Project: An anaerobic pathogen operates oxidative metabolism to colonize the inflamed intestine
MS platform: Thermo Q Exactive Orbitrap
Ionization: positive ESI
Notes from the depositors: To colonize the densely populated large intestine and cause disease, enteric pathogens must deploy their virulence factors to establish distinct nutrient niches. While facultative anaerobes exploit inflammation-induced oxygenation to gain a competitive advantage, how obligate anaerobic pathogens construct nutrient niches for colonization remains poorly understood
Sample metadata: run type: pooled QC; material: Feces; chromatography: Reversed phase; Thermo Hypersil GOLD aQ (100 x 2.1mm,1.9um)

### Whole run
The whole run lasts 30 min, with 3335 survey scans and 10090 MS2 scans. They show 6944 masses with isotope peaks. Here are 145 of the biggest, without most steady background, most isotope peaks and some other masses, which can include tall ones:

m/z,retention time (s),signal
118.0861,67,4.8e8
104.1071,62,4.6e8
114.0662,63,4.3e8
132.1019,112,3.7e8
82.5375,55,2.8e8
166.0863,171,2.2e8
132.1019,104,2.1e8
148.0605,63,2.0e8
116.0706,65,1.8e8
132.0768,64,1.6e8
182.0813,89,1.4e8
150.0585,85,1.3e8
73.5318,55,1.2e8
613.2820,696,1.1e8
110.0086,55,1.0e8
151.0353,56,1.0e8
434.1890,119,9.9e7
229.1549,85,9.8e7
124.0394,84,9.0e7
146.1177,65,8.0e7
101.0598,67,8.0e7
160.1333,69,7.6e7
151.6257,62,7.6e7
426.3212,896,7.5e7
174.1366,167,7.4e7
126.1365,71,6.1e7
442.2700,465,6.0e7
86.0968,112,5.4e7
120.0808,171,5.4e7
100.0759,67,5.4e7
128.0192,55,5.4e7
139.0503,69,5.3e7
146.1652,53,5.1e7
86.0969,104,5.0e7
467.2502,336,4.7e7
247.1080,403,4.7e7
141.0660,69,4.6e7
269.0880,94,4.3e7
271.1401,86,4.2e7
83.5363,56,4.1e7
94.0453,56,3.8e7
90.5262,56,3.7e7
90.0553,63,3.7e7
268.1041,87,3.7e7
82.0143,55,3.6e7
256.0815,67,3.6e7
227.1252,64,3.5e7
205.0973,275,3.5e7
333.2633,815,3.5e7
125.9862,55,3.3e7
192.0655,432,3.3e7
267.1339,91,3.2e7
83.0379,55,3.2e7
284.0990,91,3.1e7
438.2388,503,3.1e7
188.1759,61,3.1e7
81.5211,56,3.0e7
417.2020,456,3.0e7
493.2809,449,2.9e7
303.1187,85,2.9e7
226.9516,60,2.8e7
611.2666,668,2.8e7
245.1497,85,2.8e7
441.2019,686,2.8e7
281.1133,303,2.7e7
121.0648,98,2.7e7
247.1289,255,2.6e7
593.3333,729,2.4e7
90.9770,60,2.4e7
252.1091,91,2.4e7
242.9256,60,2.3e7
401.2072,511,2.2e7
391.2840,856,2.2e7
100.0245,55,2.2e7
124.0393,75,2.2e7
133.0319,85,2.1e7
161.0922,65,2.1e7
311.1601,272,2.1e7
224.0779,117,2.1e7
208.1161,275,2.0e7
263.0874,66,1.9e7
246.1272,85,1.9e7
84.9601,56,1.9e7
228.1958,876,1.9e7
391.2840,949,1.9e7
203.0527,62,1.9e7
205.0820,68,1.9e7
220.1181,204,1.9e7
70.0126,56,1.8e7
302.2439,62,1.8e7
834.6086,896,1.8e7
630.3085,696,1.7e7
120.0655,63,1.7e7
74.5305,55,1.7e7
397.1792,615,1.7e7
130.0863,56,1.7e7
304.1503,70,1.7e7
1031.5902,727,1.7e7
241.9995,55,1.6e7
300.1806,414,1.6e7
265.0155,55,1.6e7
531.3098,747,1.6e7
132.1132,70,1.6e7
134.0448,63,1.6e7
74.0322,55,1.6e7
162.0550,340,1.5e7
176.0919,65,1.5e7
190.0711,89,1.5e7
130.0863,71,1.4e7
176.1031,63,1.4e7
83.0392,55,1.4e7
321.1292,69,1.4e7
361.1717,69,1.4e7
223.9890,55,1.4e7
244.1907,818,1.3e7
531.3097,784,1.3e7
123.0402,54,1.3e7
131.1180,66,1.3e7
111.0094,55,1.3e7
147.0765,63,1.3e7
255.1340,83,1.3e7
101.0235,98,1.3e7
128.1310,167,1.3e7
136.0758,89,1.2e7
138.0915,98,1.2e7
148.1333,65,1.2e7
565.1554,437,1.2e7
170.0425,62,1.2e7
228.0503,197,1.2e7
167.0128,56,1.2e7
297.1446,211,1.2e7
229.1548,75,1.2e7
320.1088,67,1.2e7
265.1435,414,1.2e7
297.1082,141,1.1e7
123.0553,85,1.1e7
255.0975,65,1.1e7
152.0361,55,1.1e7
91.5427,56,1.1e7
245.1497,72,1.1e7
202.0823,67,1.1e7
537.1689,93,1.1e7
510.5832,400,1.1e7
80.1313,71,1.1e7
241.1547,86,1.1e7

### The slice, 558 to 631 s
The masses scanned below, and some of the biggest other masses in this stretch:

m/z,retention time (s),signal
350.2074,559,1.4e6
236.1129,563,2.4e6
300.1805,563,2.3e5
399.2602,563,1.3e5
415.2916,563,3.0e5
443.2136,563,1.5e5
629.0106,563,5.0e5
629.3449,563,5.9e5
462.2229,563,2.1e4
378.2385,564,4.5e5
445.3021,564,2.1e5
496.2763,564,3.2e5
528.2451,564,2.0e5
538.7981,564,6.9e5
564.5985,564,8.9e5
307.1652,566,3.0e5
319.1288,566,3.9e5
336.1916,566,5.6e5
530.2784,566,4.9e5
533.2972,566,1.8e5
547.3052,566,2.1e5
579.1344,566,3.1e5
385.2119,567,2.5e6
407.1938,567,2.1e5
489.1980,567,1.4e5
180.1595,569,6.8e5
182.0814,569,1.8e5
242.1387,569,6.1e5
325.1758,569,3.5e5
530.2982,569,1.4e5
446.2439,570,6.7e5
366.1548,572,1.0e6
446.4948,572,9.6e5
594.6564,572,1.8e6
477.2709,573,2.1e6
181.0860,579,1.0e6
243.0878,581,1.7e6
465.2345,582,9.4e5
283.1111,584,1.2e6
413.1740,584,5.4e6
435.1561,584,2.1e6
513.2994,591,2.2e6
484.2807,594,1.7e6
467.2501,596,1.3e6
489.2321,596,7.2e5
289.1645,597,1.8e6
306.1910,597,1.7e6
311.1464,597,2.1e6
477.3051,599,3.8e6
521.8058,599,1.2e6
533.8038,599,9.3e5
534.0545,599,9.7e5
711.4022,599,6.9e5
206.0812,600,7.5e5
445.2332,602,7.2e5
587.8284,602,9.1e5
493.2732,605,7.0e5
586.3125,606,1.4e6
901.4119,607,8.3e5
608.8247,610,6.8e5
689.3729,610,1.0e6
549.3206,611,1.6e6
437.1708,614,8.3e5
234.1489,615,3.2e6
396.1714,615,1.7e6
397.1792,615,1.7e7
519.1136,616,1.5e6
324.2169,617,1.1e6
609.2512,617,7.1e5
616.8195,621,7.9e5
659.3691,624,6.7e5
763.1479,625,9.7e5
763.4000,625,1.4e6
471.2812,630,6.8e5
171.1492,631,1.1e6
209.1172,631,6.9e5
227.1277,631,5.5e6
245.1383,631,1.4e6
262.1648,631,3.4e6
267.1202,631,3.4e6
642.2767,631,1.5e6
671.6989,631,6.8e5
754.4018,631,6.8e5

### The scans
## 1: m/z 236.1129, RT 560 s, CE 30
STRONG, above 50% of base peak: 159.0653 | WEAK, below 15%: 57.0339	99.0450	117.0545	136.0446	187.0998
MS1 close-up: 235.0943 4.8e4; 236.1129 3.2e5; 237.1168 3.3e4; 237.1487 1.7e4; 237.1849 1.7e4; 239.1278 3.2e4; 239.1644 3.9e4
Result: Ion formula C9H18NO6+; adduct and structure open. Estimated probability 1.00.
Fragment ions:
  159.0653 C7H11O4+ (loss of C2H7NO2)
  57.0339 C3H5O+

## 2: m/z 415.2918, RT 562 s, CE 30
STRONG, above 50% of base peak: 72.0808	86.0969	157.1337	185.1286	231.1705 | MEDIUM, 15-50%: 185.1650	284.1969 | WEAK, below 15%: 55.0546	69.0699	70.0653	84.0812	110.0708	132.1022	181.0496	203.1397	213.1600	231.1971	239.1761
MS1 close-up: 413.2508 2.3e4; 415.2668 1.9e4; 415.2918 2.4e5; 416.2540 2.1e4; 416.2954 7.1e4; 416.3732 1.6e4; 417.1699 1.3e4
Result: Ion C20H39N4O5+, likely [M+H]+ of C20H38N4O5; structure open. Estimated probability 1.00.
Chance of each structure for C20H38N4O5 [M+H]+:
  CCC(C)C(NC(=O)C(NC(=O)C(NC(=O)C(C)N)C(C)CC)C(C)C)C(=O)O (in silico): 0.07
  CCC(C)C(NC(=O)C(C)N)C(=O)NC(C(=O)NC(CC(C)C)C(=O)O)C(C)C (in silico): 0.03
  something else: 0.90
Fragment ions:
  284.1969 C14H26N3O3+
  239.1761 C13H23N2O2+
  231.1705 C11H23N2O3+
  213.1600 C11H21N2O2+
  203.1397 C9H19N2O3+
  185.1650 C10H21N2O+
  185.1286 C9H17N2O2+
  181.0496 C9H9O4+
  157.1337 C8H17N2O+
  132.1022 C6H14NO2+
  86.0969 C5H12N+
  72.0808 C4H10N+

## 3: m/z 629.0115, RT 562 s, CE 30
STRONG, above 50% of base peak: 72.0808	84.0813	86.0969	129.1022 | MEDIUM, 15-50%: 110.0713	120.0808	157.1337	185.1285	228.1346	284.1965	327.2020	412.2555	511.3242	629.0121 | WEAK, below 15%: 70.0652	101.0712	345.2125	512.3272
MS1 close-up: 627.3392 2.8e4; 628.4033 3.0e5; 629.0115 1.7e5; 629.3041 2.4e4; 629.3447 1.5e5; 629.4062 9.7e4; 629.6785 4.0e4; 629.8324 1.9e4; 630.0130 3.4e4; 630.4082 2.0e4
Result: By mass alone: 157.1337 C8H17N2O+, 129.1022 C6H13N2O+, 120.0808 C8H10N+, 110.0713 C5H8N3+, 101.0712 C4H9N2O+, 86.0969 C5H12N+, 84.0813 C5H10N+, 72.0808 C4H10N+, 70.0652 C4H8N+. Possible markers: 120.0808 (phenylalanine immonium), 110.0713 (histidine immonium), 86.0969 (leucine or isoleucine immonium). The spectrum may be mixed.

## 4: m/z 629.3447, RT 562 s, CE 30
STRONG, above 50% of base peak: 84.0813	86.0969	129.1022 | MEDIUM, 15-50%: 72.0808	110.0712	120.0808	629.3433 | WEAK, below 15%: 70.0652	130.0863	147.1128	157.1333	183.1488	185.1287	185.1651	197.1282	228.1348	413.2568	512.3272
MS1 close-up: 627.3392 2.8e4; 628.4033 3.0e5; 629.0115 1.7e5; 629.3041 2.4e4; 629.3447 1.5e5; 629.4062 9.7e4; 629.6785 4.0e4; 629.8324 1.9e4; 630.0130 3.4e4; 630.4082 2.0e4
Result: By mass alone: 157.1333 C8H17N2O+, 147.1128 C6H15N2O2+, 130.0863 C6H12NO2+, 129.1022 C6H13N2O+, 120.0808 C8H10N+, 110.0712 C5H8N3+, 86.0969 C5H12N+, 84.0813 C5H10N+, 72.0808 C4H10N+, 70.0652 C4H8N+. Possible markers: 120.0808 (phenylalanine immonium), 110.0712 (histidine immonium), 86.0969 (leucine or isoleucine immonium). The spectrum may be mixed.

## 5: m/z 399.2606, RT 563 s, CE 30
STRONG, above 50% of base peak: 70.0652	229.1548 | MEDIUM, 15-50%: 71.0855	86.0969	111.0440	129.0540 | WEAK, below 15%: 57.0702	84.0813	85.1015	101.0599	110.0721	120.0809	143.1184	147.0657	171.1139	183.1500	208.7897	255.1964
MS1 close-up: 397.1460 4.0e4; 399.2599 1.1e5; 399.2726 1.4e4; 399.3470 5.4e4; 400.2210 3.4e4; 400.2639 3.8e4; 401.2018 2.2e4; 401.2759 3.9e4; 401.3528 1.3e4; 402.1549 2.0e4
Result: Tentatively CCC(C)C(NC(=O)C1CCCN1C(=O)C(NC(=O)C(C)N)C(C)C)C(=O)O or a related isomer (C19H34N4O5, [M+H]+). Estimated probability 0.52.
Chance of each structure for C19H34N4O5 [M+H]+:
  CCC(C)C(NC(=O)C1CCCN1C(=O)C(NC(=O)C(C)N)C(C)C)C(=O)O: 0.36
  CC(C)CC(NC(=O)C1CCCN1C(=O)C(NC(=O)C(C)N)C(C)C)C(=O)O (in silico): 0.03
  something else: 0.61
Fragment ions:
  255.1964 C15H27O3+
  229.1548 C11H21N2O3+
  183.1500 C10H19N2O+
  171.1139 C8H15N2O2+
  143.1184 C7H15N2O+
  129.0540 C6H9O3+
  120.0809 C8H10N+
  111.0440 C6H7O2+
  110.0721 C5H8N3+
  101.0599 C5H9O2+
  86.0969 C5H12N+
  85.1015 C6H13+
  84.0813 C5H10N+
  71.0855 C5H11+
  70.0652 C4H8N+
  57.0702 C4H9+

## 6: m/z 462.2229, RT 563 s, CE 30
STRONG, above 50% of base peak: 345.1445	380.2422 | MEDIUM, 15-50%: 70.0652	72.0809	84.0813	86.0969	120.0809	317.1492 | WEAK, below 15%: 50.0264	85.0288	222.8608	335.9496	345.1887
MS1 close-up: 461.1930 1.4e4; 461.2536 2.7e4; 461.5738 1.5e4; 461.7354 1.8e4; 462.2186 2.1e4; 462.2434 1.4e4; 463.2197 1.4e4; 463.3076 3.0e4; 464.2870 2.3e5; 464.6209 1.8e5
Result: Formula candidates: C19H38NNaO8P+ 0.58. If right, neutral C19H38NO8P, [M+Na]+. If C19H38NNaO8P+: fragment formulas: 380.2422 C19H35NNaO5+, 345.1445 C14H27NaO6P+, 317.1492 C13H27NaO5P+, 120.0809 C8H10N+, 86.0969 C5H12N+, 85.0288 C4H5O2+, 84.0813 C5H10N+, 72.0809 C4H10N+, 70.0652 C4H8N+. The spectrum may be mixed.

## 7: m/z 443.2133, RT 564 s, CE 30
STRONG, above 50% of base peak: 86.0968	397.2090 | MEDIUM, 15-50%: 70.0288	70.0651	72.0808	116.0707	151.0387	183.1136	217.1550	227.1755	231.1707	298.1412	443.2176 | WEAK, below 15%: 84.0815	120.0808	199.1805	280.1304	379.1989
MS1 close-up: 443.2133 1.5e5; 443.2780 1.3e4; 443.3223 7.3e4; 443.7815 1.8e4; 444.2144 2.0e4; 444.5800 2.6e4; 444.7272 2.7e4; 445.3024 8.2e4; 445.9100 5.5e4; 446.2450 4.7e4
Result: Ion C19H31N4O8+, likely [M+H]+ of C19H30N4O8; structure open. This scan alone may not settle the call. Estimated probability 0.71.
Fragment ions:
  443.2176 precursor
  397.2090 C18H29N4O6+ (loss of CH2O2)
  379.1989 C18H27N4O5+ (loss of CH2O2 + H2O)
  298.1412 C15H22O6+•
  231.1707 C11H23N2O3+
  227.1755 C12H23N2O2+
  217.1550 C10H21N2O3+
  199.1805 C11H23N2O+
  183.1136 C9H15N2O2+
  151.0387 C8H7O3+
  120.0808 C8H10N+
  116.0707 C5H10NO2+
  86.0968 C5H12N+
  84.0815 C5H10N+
  72.0808 C4H10N+
  70.0651 C4H8N+
  70.0288 C3H4NO+

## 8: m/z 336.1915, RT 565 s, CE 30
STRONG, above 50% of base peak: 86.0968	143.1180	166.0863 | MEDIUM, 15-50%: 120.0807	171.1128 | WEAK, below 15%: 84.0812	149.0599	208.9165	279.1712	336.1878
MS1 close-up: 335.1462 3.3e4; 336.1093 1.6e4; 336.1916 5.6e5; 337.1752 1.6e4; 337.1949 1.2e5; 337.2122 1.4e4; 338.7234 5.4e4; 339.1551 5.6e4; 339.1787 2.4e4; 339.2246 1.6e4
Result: Ion C17H26N3O4+, likely [M+H]+ of C17H25N3O4; structure open. Estimated probability 1.00.
Chance of each structure for C17H25N3O4 [M+H]+:
  Gly-Leu-Phe, CC(C)CC(NC(=O)CN)C(=O)NC(Cc1ccccc1)C(=O)O: 0.20
  Leu-Gly-Phe, CC(C)CC(N)C(=O)NCC(=O)NC(Cc1ccccc1)C(=O)O: 0.05
  Val-Ala-Phe, CC(NC(=O)C(N)C(C)C)C(=O)NC(Cc1ccccc1)C(=O)O: 0.04
  something else: 0.71
Fragment ions:
  171.1128 C8H15N2O2+
  166.0863 C9H12NO2+
  143.1180 C7H15N2O+
  120.0807 C8H10N+
  86.0968 C5H12N+

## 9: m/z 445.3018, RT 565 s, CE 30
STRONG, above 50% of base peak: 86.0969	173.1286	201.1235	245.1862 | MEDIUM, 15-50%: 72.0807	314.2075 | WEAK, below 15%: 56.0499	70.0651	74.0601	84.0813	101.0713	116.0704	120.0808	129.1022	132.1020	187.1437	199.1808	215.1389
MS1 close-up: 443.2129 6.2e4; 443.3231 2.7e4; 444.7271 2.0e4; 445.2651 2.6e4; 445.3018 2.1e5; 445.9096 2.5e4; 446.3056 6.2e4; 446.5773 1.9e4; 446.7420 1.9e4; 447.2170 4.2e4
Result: Ion C21H41N4O6+, likely [M+H]+ of C21H40N4O6; structure open. Estimated probability 0.99.
Fragment ions:
  314.2075 C15H28N3O4+
  245.1862 C12H25N2O3+
  201.1235 C9H17N2O3+
  199.1808 C11H23N2O+
  187.1437 C9H19N2O2+
  173.1286 C8H17N2O2+
  132.1020 C6H14NO2+
  129.1022 C6H13N2O+
  101.0713 C4H9N2O+
  86.0969 C5H12N+
  84.0813 C5H10N+
  74.0601 C3H8NO+
  72.0807 C4H10N+
  70.0651 C4H8N+

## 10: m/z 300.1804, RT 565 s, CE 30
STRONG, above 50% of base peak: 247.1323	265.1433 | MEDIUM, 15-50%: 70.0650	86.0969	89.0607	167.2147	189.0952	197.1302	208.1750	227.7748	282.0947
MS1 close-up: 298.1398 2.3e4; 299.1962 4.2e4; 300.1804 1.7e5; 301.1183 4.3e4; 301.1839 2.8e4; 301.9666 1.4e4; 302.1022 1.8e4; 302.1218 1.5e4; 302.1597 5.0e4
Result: Ion formula C15H26NO5+; adduct and structure open. Estimated probability 0.96.
Fragment ions:
  265.1433 C15H21O4+ (loss of H2O + NH3)
  247.1323 C15H19O3+ (loss of 2 H2O + NH3)
  89.0607 C4H9O2+
  86.0969 C5H12N+
  70.0650 C4H8N+

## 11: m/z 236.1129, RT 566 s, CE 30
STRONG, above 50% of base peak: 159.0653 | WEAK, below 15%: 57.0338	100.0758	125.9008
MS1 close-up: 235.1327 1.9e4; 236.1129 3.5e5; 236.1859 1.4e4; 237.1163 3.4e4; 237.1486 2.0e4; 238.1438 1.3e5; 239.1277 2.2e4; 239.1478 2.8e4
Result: Tentatively triacetin, CC(=O)OCC(COC(C)=O)OC(C)=O or a related isomer (C9H14O6, [M+NH4]+). Estimated probability 0.62.
Chance of each structure for C9H14O6 [M+NH4]+:
  triacetin, CC(=O)OCC(COC(C)=O)OC(C)=O: 0.48
  something else: 0.52
Fragment ions:
  159.0653 C7H11O4+ (loss of C2H7NO2)
  57.0338 C3H5O+

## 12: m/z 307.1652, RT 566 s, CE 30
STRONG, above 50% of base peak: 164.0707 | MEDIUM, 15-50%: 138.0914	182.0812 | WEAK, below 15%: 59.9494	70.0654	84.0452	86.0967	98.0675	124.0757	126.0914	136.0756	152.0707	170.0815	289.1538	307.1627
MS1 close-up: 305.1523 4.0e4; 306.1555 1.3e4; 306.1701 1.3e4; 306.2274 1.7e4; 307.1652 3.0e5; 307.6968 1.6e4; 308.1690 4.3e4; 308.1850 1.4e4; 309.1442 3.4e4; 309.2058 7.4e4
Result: Ion formula C16H23N2O4+; adduct and structure open. Estimated probability 0.99.
Fragment ions:
  307.1627 precursor
  182.0812 C9H12NO3+
  170.0815 C8H12NO3+
  164.0707 C9H10NO2+
  152.0707 C8H10NO2+
  138.0914 C8H12NO+
  136.0756 C8H10NO+
  126.0914 C7H12NO+
  86.0967 C5H12N+

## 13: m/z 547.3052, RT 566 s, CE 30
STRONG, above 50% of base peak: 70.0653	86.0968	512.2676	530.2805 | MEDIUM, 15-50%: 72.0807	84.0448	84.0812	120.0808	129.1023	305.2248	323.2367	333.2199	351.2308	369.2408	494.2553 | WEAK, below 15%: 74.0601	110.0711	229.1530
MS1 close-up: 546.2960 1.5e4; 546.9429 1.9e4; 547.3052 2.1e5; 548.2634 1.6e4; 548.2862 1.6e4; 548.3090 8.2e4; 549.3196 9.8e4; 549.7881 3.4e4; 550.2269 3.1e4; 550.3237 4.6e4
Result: Ion formula C26H47N2O8S+; adduct and structure open. This ion alone may not settle the call. Estimated probability 0.90.
Fragment ions:
  530.2805 C26H44NO8S+ (loss of NH3)
  512.2676 C26H42NO7S+ (loss of H2O + NH3)
  369.2408 C16H37N2O5S+
  351.2308 C16H35N2O4S+
  333.2199 C16H33N2O3S+
  129.1023 C6H13N2O+
  120.0808 C8H10N+
  86.0968 C5H12N+
  84.0812 C5H10N+
  84.0448 C4H6NO+
  74.0601 C3H8NO+
  72.0807 C4H10N+
  70.0653 C4H8N+

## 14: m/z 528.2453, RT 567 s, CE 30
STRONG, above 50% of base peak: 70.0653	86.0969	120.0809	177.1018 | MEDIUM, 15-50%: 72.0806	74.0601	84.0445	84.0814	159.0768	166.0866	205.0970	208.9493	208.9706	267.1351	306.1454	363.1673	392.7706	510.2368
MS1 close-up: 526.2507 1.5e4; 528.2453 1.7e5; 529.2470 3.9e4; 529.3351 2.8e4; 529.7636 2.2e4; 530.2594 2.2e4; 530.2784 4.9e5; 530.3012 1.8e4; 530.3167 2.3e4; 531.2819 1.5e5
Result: Ion C26H34N5O7+, likely [M+H]+ of C26H33N5O7; structure open. Estimated probability 0.95.
Chance of each structure for C26H33N5O7 [M+H]+:
  CC(O)C(NC(=O)CNC(=O)C(Cc1ccccc1)NC(=O)CN)C(=O)NC(Cc1ccccc1)C(=O)O (in silico): 0.17
  something else: 0.83
Fragment ions:
  510.2368 C26H32N5O6+ (loss of H2O)
  363.1673 C17H23N4O5+
  306.1454 C15H20N3O4+
  267.1351 C13H19N2O4+
  205.0970 C11H13N2O2+
  177.1018 C10H13N2O+
  166.0866 C9H12NO2+
  159.0768 C6H11N2O3+
  120.0809 C8H10N+
  86.0969 C5H12N+
  84.0814 C5H10N+
  84.0445 C4H6NO+
  74.0601 C3H8NO+
  72.0806 C4H10N+
  70.0653 C4H8N+

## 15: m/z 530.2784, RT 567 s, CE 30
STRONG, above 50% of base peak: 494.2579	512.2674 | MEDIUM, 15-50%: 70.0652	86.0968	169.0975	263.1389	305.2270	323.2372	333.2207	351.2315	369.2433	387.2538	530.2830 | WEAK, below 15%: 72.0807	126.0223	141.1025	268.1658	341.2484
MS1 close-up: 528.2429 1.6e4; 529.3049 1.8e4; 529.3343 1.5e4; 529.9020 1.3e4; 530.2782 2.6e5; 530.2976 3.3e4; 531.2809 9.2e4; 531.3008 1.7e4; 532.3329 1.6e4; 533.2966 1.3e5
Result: Ion C26H44NO8S+, likely [M+H]+ of C26H43NO8S; structure open. Estimated probability 0.87. Likely class: Steroids and steroid derivatives.
Chance of each structure for C26H43NO8S [M+H]+:
  CC(C=CC(=O)NCCS(=O)(=O)O)C1CCC2C3C(O)C(O)C4CC(O)CCC4(C)C3CC(O)C12C: 0.16
  CC(CCC(=O)NCCS(=O)(=O)O)C1CCC2C3C(O)CC4CC(O)CCC4(C)C3C(O)C(=O)C12C (in silico): 0.05
  something else: 0.79
Fragment ions:
  530.2830 precursor
  512.2674 C26H42NO7S+ (loss of H2O)
  494.2579 C26H40NO6S+ (loss of 2 H2O)
  387.2538 C24H35O4+
  369.2433 C24H33O3+
  351.2315 C24H31O2+
  341.2484 C23H33O2+
  333.2207 C24H29O+
  323.2372 C23H31O+
  305.2270 C23H29+
  126.0223 C2H8NO3S+
  86.0968 C5H12N+
  72.0807 C4H10N+
  70.0652 C4H8N+

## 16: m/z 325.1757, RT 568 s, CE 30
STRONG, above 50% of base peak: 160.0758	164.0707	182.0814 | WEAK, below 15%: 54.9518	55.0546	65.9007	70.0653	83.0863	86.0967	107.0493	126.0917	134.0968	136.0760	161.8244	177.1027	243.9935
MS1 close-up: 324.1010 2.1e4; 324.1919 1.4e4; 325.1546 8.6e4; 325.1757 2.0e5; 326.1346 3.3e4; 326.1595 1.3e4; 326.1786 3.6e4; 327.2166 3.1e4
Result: Ion formula C16H25N2O5+; adduct and structure open. This ion alone may not settle the call. Estimated probability 0.93.
Fragment ions:
  182.0814 C9H12NO3+
  177.1027 C10H13N2O+
  164.0707 C9H10NO2+
  160.0758 C10H10NO+
  136.0760 C8H10NO+
  126.0917 C7H12NO+
  70.0653 C4H8N+

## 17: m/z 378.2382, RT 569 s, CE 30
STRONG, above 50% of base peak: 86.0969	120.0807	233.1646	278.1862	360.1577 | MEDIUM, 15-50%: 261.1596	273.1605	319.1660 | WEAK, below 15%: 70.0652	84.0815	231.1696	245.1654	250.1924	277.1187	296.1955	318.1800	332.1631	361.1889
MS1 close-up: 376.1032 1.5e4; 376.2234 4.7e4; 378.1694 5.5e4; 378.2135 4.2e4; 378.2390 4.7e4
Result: Ion C20H32N3O4+, likely [M+H]+ of C20H31N3O4; structure open. This scan alone may not settle the call. Estimated probability 0.90. The spectrum may be mixed.
Chance of each structure for C20H31N3O4 [M+H]+:
  Ile-Phe-Val, CCC(C)C(N)C(=O)NC(Cc1ccccc1)C(=O)NC(C(=O)O)C(C)C: 0.21
  Leu-Phe-Val, CC(C)CC(N)C(=O)NC(Cc1ccccc1)C(=O)NC(C(=O)O)C(C)C: 0.05
  Leu-Val-Phe, CC(C)CC(N)C(=O)NC(C(=O)NC(Cc1ccccc1)C(=O)O)C(C)C: 0.04
  something else: 0.70
Fragment ions:
  319.1660 C17H23N2O4+ (loss of C3H9N)
  278.1862 C15H24N3O2+
  277.1187 C14H17N2O4+
  273.1605 C16H21N2O2+
  261.1596 C15H21N2O2+
  250.1924 C14H24N3O+
  245.1654 C15H21N2O+
  233.1646 C14H21N2O+
  231.1696 C11H23N2O3+
  120.0807 C8H10N+
  86.0969 C5H12N+
  84.0815 C5H10N+
  70.0652 C4H8N+

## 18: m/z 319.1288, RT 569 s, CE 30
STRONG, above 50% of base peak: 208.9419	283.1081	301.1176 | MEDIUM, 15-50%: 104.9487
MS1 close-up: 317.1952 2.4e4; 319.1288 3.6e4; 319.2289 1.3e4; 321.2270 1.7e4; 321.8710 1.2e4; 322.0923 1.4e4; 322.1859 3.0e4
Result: Ion formula C16H19N2O5+; adduct and structure open. This scan alone may not settle the call.

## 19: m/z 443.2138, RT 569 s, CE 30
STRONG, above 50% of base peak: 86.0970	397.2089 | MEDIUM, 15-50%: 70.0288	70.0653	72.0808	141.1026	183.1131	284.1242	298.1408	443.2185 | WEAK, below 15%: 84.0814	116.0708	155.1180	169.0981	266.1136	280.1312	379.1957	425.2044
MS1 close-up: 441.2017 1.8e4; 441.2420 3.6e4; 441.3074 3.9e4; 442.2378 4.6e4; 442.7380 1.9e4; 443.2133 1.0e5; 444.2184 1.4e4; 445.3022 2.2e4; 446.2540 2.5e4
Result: Ion C19H31N4O8+, likely [M+H]+ of C19H30N4O8; structure open. Estimated probability 0.75.
Fragment ions:
  443.2185 precursor
  425.2044 C19H29N4O7+ (loss of H2O)
  397.2089 C18H29N4O6+ (loss of CH2O2)
  298.1408 C13H20N3O5+
  284.1242 C12H18N3O5+
  266.1136 C12H16N3O4+
  183.1131 C9H15N2O2+
  169.0981 C8H13N2O2+
  155.1180 C8H15N2O+
  141.1026 C7H13N2O+
  116.0708 C5H10NO2+
  86.0970 C5H12N+
  84.0814 C5H10N+
  72.0808 C4H10N+
  70.0653 C4H8N+
  70.0288 C3H4NO+

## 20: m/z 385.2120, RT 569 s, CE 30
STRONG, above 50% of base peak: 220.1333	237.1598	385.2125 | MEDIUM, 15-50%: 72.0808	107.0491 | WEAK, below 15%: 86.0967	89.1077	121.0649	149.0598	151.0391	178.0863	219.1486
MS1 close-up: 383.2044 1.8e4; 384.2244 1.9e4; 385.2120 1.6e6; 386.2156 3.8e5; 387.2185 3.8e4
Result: Ion formula C22H29N2O4+; adduct and structure open. Estimated probability 0.98.
Fragment ions:
  385.2125 precursor
  237.1598 C13H21N2O2+
  220.1333 C13H18NO2+
  219.1486 C13H19N2O+
  149.0598 C9H9O2+
  107.0491 C7H7O+
  72.0808 C4H10N+

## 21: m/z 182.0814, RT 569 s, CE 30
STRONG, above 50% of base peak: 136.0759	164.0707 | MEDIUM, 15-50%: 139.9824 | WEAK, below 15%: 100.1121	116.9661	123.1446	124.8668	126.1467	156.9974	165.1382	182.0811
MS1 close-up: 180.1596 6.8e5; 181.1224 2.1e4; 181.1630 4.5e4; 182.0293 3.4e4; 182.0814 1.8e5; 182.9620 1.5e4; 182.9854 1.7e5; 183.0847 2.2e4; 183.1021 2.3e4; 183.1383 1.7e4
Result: Ion C9H12NO3+, likely [M+H]+ of C9H11NO3; structure open. Estimated probability 0.84.
Chance of each structure for C9H11NO3 [M+H]+:
  Tyrosine, NC(Cc1ccc(O)cc1)C(=O)O: 0.13
  something else: 0.87
Fragment ions:
  182.0811 precursor
  164.0707 C9H10NO2+ (loss of H2O)
  136.0759 C8H10NO+ (loss of CH2O2)

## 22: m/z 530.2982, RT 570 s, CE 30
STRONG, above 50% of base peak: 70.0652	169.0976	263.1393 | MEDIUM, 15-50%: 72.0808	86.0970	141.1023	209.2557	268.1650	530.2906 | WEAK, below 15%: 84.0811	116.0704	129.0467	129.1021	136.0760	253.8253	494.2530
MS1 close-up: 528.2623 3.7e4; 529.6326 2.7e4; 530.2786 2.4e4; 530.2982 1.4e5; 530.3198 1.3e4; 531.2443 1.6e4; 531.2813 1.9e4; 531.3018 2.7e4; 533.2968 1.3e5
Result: Ion C27H40N5O6+, likely [M+H]+ of C27H39N5O6; structure open. Estimated probability 0.89.
Fragment ions:
  268.1650 C13H22N3O3+
  263.1393 C14H19N2O3+
  169.0976 C8H13N2O2+
  141.1023 C7H13N2O+
  136.0760 C8H10NO+
  129.1021 C6H13N2O+
  116.0704 C5H10NO2+
  86.0970 C5H12N+
  84.0811 C5H10N+
  72.0808 C4H10N+
  70.0652 C4H8N+

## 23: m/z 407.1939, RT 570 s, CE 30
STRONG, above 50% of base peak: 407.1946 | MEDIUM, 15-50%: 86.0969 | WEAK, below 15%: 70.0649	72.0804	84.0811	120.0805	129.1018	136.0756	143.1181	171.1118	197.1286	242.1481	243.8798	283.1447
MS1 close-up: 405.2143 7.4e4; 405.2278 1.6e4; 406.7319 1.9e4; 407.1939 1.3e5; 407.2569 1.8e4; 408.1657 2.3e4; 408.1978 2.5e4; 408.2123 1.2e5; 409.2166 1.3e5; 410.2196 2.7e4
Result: Ion C22H28N2NaO4+, likely [M+Na]+ of C22H28N2O4; structure open. This ion alone may not settle the call. Estimated probability 0.91.
Fragment ions:
  407.1946 precursor
  283.1447 C17H19N2O2+
  197.1286 C10H17N2O2+
  143.1181 C7H15N2O+
  136.0756 C8H10NO+
  129.1018 C6H13N2O+
  120.0805 C8H10N+
  86.0969 C5H12N+
  84.0811 C5H10N+
  72.0804 C4H10N+
  70.0649 C4H8N+

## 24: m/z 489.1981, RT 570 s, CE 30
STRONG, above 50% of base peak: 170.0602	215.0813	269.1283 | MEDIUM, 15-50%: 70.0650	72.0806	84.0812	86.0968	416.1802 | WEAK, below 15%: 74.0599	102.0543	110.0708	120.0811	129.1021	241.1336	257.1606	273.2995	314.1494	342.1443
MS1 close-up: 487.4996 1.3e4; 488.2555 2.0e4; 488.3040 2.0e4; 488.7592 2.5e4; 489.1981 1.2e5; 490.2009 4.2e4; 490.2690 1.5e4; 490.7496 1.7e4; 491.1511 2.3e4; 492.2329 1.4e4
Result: By mass alone: 129.1021 C6H13N2O+, 120.0811 C8H10N+, 110.0708 C5H8N3+, 86.0968 C5H12N+, 84.0812 C5H10N+, 74.0599 C3H8NO+, 72.0806 C4H10N+, 70.0650 C4H8N+. Possible markers: 86.0968 (leucine or isoleucine immonium), 84.0812 (lysine or pipecolate immonium), 70.0650 (proline immonium). Formula candidates: C23H29N4O8+ 0.27.

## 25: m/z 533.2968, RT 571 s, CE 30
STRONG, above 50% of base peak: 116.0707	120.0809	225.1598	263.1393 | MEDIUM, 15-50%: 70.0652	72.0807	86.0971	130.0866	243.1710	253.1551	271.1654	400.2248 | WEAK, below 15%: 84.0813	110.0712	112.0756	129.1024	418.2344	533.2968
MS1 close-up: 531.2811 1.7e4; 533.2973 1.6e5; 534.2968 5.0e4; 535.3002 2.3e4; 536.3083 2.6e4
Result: Ion C27H41N4O7+, likely [M+H]+ of C27H40N4O7; structure open. Estimated probability 0.95.
Fragment ions:
  533.2968 precursor
  418.2344 C22H32N3O5+
  271.1654 C13H23N2O4+
  263.1393 C14H19N2O3+
  253.1551 C13H21N2O3+
  243.1710 C12H23N2O3+
  225.1598 C12H21N2O2+
  130.0866 C6H12NO2+
  129.1024 C6H13N2O+
  120.0809 C8H10N+
  116.0707 C5H10NO2+
  112.0756 C6H10NO+
  110.0712 C5H8N3+
  86.0971 C5H12N+
  84.0813 C5H10N+
  72.0807 C4H10N+
  70.0652 C4H8N+

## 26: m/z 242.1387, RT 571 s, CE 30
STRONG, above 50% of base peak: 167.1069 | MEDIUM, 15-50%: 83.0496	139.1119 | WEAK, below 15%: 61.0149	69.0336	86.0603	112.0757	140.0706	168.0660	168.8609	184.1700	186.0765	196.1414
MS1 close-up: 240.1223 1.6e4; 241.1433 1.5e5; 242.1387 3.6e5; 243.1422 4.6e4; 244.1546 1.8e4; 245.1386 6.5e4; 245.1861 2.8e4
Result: Ion formula C12H20NO4+; adduct and structure open. Estimated probability 1.00. Likely class: Carboxylic acids and derivatives.
Fragment ions:
  168.0660 C8H10NO3+ (loss of C4H10O)
  167.1069 C10H15O2+ (loss of C2H5NO2)
  140.0706 C7H10NO2+
  139.1119 C9H15O+
  83.0496 C5H7O+
  69.0336 C4H5O+

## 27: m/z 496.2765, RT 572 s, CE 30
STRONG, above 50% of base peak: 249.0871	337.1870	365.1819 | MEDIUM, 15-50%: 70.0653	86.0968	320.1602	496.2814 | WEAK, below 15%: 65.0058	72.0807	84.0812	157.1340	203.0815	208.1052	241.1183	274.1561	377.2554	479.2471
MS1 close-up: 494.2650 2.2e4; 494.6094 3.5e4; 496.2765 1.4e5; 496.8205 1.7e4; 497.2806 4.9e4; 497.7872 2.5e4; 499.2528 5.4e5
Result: By mass alone: 86.0968 C5H12N+, 84.0812 C5H10N+, 72.0807 C4H10N+, 70.0653 C4H8N+. Possible markers: 86.0968 (leucine or isoleucine immonium), 70.0653 (proline immonium).

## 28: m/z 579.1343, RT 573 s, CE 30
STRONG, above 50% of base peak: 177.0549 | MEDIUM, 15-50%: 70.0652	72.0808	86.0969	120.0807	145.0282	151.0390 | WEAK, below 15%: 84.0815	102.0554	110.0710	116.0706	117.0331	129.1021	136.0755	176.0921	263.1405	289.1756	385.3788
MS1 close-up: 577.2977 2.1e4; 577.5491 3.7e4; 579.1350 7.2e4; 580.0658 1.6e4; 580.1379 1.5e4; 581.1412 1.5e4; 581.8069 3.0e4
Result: By mass alone: 136.0755 C8H10NO+, 129.1021 C6H13N2O+, 120.0807 C8H10N+, 116.0706 C5H10NO2+, 110.0710 C5H8N3+, 102.0554 C4H8NO2+, 86.0969 C5H12N+, 72.0808 C4H10N+, 70.0652 C4H8N+. Possible markers: 120.0807 (phenylalanine immonium), 86.0969 (leucine or isoleucine immonium), 70.0652 (proline immonium).

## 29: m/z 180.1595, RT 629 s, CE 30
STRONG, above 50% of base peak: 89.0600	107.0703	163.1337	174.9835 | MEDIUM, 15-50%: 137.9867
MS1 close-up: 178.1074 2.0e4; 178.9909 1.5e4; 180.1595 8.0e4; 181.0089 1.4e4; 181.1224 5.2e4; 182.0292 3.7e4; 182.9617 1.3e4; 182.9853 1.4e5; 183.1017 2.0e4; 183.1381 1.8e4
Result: Ion formula C8H22NO3+; adduct and structure open. Estimated probability 1.00.
Fragment ions:
  163.1337 C8H19O3+ (loss of NH3)
  107.0703 C4H11O3+ (loss of C4H11N)
  89.0600 C4H9O2+

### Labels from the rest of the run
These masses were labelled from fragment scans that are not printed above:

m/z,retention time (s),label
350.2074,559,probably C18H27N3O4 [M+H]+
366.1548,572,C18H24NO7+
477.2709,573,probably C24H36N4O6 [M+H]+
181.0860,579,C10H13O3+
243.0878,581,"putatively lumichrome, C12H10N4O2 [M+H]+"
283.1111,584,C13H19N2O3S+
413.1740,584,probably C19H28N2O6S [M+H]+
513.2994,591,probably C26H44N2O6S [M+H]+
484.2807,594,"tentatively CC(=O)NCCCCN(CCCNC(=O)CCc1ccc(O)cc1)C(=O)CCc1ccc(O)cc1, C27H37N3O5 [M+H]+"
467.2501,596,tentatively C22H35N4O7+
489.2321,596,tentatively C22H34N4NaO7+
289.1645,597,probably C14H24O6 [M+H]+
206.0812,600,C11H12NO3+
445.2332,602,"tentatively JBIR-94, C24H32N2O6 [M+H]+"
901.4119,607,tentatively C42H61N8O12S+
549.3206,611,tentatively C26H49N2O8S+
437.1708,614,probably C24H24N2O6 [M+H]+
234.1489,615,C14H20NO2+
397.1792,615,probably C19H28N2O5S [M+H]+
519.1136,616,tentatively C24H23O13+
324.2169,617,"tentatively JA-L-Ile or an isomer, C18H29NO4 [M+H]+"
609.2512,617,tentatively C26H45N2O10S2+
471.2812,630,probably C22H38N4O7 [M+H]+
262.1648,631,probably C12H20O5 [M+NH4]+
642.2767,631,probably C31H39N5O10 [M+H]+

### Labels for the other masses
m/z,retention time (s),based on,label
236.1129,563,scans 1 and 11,"tentatively triacetin or an isomer, C9H14O6 [M+NH4]+"
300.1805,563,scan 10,C15H26NO5+
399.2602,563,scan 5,"tentatively CCC(C)C(NC(=O)C1CCCN1C(=O)C(NC(=O)C(C)N)C(C)C)C(=O)O or an isomer, C19H34N4O5 [M+H]+"
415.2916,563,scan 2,probably C20H38N4O5 [M+H]+
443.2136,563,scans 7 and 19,probably C19H30N4O8 [M+H]+
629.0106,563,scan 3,unassigned
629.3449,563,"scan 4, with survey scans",probably an isotope peak of 629.0106
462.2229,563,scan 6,unassigned
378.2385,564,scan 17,probably C20H31N3O4 [M+H]+ (the spectrum may be mixed)
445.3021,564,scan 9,probably C21H40N4O6 [M+H]+
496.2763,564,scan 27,unassigned
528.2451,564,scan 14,probably C26H33N5O7 [M+H]+
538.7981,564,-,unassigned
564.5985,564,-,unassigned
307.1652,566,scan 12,C16H23N2O4+
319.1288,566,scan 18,probably C16H19N2O5+
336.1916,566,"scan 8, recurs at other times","probably C17H25N3O4 [M+H]+ (perhaps background, or a peak's tail)"
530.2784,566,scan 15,probably C26H43NO8S [M+H]+
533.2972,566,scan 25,probably C27H40N4O7 [M+H]+
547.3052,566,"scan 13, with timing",probably [M+NH4]+ of the molecule that gives 530.2784 (C26H43NO8S)
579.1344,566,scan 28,unassigned
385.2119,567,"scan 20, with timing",probably [M+H]+ of the molecule that gives 407.1938 (C22H28N2O4)
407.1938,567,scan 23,probably C22H28N2O4 [M+Na]+
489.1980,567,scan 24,unassigned
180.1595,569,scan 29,C8H22NO3+
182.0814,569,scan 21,probably C9H11NO3 [M+H]+
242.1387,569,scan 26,C12H20NO4+
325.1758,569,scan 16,probably C16H25N2O5+
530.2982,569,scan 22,probably C27H39N5O6 [M+H]+
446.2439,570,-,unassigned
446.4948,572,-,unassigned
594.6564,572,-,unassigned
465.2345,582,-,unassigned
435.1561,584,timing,probably [M+Na]+ of the molecule that gives 413.1740 (C19H28N2O6S)
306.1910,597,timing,probably [M+NH4]+ of the molecule that gives 289.1645 (C14H24O6)
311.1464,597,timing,probably [M+Na]+ of the molecule that gives 289.1645 (C14H24O6)
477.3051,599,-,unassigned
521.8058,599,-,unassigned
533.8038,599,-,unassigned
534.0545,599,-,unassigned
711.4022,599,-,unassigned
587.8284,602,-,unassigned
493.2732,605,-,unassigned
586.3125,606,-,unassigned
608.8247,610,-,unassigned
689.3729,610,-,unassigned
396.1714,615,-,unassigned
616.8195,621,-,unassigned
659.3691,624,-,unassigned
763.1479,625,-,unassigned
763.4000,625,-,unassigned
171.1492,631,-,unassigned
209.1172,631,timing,probably [M+H-2H2O]+ of the molecule that gives 262.1648 (C12H20O5)
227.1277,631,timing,probably [M+H-H2O]+ of the molecule that gives 262.1648 (C12H20O5)
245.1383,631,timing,probably [M+H]+ of the molecule that gives 262.1648 (C12H20O5)
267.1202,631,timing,probably [M+Na]+ of the molecule that gives 262.1648 (C12H20O5)
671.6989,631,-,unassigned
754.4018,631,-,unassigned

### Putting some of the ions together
- At 566 s, 2 masses probably come from one molecule, C26H43NO8S: 530.2784 [M+H]+ and 547.3052 [M+NH4]+.
- At 567 s, 2 masses probably come from one molecule, C22H28N2O4: 407.1938 [M+Na]+ and 385.2119 [M+H]+.
- At 584 s, 2 masses probably come from one molecule, C19H28N2O6S: 413.1740 [M+H]+ and 435.1561 [M+Na]+.
- At 597 s, 3 masses probably come from one molecule, C14H24O6: 289.1645 [M+H]+, 311.1464 [M+Na]+ and 306.1910 [M+NH4]+.
- At 631 s, 5 masses probably come from one molecule, C12H20O5: 262.1648 [M+NH4]+, 245.1383 [M+H]+, 267.1202 [M+Na]+, 227.1277 [M+H-H2O]+ and 209.1172 [M+H-2H2O]+.